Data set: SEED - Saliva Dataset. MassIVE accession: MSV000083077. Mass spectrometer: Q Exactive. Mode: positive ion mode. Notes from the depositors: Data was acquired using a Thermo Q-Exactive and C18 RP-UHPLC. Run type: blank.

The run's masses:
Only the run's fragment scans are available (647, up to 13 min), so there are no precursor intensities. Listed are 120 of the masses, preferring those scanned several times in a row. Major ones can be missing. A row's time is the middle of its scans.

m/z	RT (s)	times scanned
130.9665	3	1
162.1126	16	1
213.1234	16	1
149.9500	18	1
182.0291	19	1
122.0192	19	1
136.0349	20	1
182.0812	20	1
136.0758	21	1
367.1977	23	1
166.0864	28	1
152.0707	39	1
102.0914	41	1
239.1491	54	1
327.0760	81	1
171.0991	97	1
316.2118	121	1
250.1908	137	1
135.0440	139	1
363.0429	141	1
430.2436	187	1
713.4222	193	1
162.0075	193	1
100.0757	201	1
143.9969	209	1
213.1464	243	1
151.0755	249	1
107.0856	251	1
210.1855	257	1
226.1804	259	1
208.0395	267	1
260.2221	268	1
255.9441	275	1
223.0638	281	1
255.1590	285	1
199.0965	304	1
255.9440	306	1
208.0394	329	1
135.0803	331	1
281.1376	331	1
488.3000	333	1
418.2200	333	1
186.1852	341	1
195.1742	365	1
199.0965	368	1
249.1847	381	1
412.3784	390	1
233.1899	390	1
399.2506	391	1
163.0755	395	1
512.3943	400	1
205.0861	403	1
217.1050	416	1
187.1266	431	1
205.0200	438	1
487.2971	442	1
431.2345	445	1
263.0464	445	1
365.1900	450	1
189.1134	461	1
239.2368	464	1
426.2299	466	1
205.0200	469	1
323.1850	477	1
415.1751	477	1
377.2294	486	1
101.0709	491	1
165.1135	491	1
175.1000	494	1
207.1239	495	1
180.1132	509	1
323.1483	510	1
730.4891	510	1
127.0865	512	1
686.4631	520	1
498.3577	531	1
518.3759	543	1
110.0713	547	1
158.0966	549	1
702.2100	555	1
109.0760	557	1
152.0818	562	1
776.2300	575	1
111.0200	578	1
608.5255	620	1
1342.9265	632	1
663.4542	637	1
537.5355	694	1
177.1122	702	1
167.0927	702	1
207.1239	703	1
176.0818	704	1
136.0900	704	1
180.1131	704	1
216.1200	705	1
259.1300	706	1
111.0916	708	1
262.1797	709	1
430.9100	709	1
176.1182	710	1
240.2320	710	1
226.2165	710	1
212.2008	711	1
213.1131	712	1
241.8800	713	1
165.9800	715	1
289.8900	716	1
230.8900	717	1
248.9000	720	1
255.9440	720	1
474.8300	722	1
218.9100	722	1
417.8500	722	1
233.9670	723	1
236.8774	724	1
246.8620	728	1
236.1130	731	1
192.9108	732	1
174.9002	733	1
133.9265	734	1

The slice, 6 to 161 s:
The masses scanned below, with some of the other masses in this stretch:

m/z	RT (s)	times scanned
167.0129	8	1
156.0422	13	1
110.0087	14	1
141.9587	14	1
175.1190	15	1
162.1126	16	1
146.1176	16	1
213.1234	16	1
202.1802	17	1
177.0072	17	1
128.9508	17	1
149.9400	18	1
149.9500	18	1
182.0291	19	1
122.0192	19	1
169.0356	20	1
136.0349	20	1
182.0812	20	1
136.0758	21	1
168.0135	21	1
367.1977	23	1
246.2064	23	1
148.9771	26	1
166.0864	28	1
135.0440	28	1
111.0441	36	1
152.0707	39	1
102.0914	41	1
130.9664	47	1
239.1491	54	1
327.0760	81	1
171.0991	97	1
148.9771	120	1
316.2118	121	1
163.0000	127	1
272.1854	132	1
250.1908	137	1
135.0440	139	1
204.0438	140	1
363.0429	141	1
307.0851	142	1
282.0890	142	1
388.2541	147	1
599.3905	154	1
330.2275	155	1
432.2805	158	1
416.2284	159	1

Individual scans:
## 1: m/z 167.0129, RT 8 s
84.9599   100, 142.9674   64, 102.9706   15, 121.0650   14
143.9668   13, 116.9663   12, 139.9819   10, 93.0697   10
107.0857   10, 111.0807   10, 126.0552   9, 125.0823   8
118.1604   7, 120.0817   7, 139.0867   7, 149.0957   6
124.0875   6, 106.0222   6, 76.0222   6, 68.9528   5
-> Reads as inorganic or metal-containing ion. A better scan would help confirm this.

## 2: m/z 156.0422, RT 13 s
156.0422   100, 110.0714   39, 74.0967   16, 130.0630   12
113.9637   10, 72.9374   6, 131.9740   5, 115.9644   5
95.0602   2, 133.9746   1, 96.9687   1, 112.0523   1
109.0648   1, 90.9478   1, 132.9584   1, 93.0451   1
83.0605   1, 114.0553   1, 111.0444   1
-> Reads as inorganic or metal-containing ion. A better scan would help confirm this.

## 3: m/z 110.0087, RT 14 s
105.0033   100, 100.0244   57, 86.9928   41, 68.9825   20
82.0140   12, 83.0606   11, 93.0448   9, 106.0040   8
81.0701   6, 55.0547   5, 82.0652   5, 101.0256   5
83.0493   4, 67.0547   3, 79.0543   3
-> Likely magnesium adduct ion: MgC3H4NO2+.

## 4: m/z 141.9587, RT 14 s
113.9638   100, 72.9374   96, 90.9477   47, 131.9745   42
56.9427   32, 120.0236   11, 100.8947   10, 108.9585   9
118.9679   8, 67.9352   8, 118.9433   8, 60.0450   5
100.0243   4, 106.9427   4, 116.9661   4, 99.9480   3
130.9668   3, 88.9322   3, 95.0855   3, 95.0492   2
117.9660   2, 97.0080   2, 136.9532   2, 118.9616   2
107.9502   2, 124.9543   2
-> Reads as inorganic or metal-containing ion.

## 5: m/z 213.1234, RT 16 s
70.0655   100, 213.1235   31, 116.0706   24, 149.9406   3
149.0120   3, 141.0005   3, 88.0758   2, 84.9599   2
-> Tentatively Pro-Pro, O=C(O)C1CCCN1C(=O)C1CCCN1 or a related isomer (C10H16N2O3, [M+H]+). Class: Carboxylic acids and derivatives.
Peak assignments: 213.1235 C10H17N2O3+ (precursor) | 116.0706 C5H10NO2+ loss of C5H7NO | 70.0655 C4H8N+

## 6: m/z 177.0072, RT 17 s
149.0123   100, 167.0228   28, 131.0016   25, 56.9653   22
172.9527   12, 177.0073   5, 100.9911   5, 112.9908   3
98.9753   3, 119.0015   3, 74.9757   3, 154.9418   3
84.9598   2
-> Likely calcium adduct ion: CaC4H9O5+.

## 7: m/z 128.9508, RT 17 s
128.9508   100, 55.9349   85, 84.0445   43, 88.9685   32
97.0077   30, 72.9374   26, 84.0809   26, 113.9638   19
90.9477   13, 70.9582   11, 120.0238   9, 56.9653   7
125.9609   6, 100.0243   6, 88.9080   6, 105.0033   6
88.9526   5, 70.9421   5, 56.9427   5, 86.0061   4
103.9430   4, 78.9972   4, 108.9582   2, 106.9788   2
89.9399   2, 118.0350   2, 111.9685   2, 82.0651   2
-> Reads as inorganic or metal-containing ion.

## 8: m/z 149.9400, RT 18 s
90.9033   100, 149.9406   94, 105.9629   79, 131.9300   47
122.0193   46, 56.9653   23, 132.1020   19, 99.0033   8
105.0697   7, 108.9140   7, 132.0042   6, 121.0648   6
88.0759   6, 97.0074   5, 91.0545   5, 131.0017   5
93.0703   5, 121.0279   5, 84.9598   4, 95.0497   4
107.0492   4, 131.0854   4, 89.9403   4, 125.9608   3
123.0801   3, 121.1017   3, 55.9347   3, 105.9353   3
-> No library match. No confident formula. Precursor loses H2O to 131.9300.

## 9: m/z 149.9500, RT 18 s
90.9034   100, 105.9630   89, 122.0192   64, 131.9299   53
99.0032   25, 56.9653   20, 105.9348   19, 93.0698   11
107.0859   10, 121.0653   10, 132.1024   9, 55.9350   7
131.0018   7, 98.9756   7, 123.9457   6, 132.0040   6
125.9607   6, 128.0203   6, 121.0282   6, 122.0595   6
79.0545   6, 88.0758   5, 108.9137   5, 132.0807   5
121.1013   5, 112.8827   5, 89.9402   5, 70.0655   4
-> Reads as inorganic or metal-containing ion.

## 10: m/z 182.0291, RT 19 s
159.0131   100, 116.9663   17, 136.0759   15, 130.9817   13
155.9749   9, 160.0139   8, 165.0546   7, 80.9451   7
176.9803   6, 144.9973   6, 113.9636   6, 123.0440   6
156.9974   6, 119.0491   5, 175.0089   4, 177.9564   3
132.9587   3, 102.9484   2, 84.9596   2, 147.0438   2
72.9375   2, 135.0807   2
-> Reads as inorganic or metal-containing ion. A better scan would help confirm this.

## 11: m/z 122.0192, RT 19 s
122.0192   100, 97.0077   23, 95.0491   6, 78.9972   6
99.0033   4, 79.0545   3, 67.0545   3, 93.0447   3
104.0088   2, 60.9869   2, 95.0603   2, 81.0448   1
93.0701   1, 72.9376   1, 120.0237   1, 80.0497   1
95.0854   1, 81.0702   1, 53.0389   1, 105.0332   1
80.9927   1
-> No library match. No confident formula. Precursor loses H2O to 104.0088.

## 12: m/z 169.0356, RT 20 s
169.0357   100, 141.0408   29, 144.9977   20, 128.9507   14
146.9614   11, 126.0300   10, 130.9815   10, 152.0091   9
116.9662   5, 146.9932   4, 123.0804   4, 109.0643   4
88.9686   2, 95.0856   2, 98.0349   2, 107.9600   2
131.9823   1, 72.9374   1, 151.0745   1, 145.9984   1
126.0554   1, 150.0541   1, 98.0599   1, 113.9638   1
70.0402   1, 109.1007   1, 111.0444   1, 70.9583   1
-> [M+H]+ of C5H4N4O3, probably Uric acid, O=c1[nH]c(=O)c2[nH]c(O)nc2[nH]1.

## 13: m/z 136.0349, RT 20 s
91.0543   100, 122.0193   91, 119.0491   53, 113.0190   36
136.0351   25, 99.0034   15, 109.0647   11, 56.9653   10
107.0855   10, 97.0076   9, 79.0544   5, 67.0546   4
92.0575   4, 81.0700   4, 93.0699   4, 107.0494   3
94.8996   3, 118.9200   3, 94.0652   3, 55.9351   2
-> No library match. No confident formula. By mass alone: 91.0543 C7H7+.

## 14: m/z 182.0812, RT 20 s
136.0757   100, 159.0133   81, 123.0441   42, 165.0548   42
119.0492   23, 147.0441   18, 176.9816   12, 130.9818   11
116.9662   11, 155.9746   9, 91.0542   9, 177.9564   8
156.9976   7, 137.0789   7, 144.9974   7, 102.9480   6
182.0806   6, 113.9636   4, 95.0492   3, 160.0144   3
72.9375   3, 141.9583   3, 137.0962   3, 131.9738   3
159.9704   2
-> [M+H]+ of C9H11NO3, probably Tyrosine, NC(Cc1ccc(O)cc1)C(=O)O. Class: Carboxylic acids and derivatives.
Peak assignments: 182.0806 C9H12NO3+ (precursor) | 165.0548 C9H9O3+ loss of NH3 | 147.0441 C9H7O2+ loss of H2O + NH3 | 136.0757 C8H10NO+ tyrosine immonium | 123.0441 C7H7O2+ loss of C2H5NO | 119.0492 C8H7O+ loss of CH5NO2 | 91.0542 C7H7+ benzyl/tropylium
Chance of each structure for C9H11NO3 [M+H]+: Tyrosine, NC(Cc1ccc(O)cc1)C(=O)O (0.86) | other (0.14)

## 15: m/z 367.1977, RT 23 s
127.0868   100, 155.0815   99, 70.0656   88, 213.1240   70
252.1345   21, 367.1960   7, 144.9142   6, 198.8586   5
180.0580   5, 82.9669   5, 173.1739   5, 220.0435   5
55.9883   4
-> Tentatively NCC(=O)N1CCCC1C(=O)N1CCCC1C(=O)N1CCCC1C(=O)O or a related isomer (C17H26N4O5, [M+H]+).
Peak assignments: 367.1960 C17H27N4O5+ (precursor) | 252.1345 C12H18N3O3+ | 213.1240 C10H17N2O3+ | 155.0815 C7H11N2O2+ | 127.0868 C6H11N2O+ | 70.0656 C4H8N+

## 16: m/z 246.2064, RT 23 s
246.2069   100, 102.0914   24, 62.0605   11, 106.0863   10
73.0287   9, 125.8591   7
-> Ion C13H28NO3+, likely [M+H]+ of C13H27NO3; structure open.
Peak assignments: 246.2069 C13H28NO3+ (precursor) | 106.0863 C4H12NO2+ | 102.0914 C5H12NO+ | 73.0287 C3H5O2+ | 62.0605 C2H8NO+
Chance of each structure for C13H27NO3 [M+H]+: CC1(C)CC(OCCO)CC(C)(C)N1CCO (0.14) | 1,3-bis(2-hydroxyethyl)-2,2,6,6-tetramethylpiperidin-4-ol, CC1(C)CC(O)C(CCO)C(C)(C)N1CCO (0.03) | 2-(1-ethoxy-2,2,6,6-tetramethylpiperidin-4-yl)oxyethanol, CCON1C(C)(C)CC(OCCO)CC1(C)C (0.03) | other (0.80)

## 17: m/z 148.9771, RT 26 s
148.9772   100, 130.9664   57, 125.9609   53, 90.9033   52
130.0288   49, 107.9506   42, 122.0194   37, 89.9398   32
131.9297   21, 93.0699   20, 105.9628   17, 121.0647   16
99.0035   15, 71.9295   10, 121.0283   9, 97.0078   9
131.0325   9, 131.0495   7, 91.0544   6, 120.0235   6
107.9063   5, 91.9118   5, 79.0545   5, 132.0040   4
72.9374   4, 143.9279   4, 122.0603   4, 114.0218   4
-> Likely iron adduct ion: FeC2H7NO3+.

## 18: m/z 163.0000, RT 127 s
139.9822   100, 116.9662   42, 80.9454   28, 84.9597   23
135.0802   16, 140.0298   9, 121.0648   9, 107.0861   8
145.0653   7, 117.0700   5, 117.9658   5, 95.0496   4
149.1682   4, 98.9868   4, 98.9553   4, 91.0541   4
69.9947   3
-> Reads as inorganic or metal-containing ion.

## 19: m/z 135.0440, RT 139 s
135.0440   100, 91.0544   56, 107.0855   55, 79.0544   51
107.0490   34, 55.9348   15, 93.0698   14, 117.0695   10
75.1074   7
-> The ion is C8H7O2+.
Peak assignments: 135.0440 C8H7O2+ (precursor) | 107.0490 C7H7O+ loss of CO | 91.0544 C7H7+ loss of CO2 | 79.0544 C6H7+ loss of C2O2
Chance of each structure: Phthalide, O=C1OCc2ccccc21 as [M+H]+ (0.22) | Mandelic acid, O=C(O)C(O)c1ccccc1 as [M+H-H2O]+ (0.04) | Phthalaldehyde, O=Cc1ccccc1C=O as [M+H]+ (0.03) | other (0.71)

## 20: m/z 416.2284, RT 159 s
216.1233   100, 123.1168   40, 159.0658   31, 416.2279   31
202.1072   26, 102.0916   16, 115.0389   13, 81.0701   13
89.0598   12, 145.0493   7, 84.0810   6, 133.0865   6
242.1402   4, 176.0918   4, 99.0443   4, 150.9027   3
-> Ion C20H34NO8+, likely [M+H]+ of C20H33NO8; structure open.
Peak assignments: 416.2279 C20H34NO8+ (precursor) | 216.1233 C10H18NO4+ | 202.1072 C9H16NO4+ | 176.0918 C7H14NO4+ | 159.0658 C7H11O4+ | 145.0493 C6H9O4+ | 133.0865 C6H13O3+ | 123.1168 C9H15+ | 115.0389 C5H7O3+ | 102.0916 C5H12NO+ | 89.0598 C4H9O2+ | 84.0810 C5H10N+ | 81.0701 C6H9+

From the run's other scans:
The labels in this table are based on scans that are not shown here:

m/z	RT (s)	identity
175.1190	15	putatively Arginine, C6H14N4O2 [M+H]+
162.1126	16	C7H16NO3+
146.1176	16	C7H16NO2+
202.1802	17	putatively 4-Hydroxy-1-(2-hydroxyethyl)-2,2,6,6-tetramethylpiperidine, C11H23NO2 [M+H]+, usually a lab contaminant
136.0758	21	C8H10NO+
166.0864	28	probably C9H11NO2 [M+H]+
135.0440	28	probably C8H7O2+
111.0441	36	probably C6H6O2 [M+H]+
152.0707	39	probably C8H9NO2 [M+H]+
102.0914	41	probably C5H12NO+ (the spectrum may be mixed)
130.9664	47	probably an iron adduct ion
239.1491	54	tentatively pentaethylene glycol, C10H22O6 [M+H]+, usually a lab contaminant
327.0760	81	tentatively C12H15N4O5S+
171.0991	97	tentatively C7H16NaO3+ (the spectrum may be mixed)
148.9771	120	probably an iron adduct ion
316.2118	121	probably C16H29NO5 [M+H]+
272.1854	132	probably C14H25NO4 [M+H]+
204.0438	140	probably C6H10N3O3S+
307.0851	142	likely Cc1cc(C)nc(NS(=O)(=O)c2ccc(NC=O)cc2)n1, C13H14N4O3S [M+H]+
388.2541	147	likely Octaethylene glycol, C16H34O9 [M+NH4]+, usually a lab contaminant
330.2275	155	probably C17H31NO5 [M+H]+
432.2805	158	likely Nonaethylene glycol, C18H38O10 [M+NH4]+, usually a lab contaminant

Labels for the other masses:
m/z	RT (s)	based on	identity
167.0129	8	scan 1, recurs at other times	probably an inorganic or metal-containing ion (perhaps background, or a peak's tail)
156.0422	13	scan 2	probably an inorganic or metal-containing ion
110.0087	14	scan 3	probably a magnesium adduct ion
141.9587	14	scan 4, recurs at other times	probably an inorganic or metal-containing ion (perhaps background, or a peak's tail)
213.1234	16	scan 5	tentatively Pro-Pro or an isomer, C10H16N2O3 [M+H]+
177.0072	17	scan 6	probably a calcium adduct ion
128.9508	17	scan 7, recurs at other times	probably an inorganic or metal-containing ion (perhaps background, or a peak's tail)
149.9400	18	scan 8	not assigned
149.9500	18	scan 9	probably an inorganic or metal-containing ion
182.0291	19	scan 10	probably an inorganic or metal-containing ion
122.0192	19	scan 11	not assigned
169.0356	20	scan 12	likely Uric acid, C5H4N4O3 [M+H]+
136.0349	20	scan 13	not assigned
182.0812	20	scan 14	likely Tyrosine, C9H11NO3 [M+H]+
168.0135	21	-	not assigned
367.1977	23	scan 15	tentatively NCC(=O)N1CCCC1C(=O)N1CCCC1C(=O)N1CCCC1C(=O)O or an isomer, C17H26N4O5 [M+H]+
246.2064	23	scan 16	probably C13H27NO3 [M+H]+
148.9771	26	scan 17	probably an iron adduct ion
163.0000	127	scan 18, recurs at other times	probably an inorganic or metal-containing ion (perhaps background, or a peak's tail)
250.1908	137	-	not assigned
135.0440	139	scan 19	C8H7O2+
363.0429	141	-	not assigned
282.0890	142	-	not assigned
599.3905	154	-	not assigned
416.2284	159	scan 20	probably C20H33NO8 [M+H]+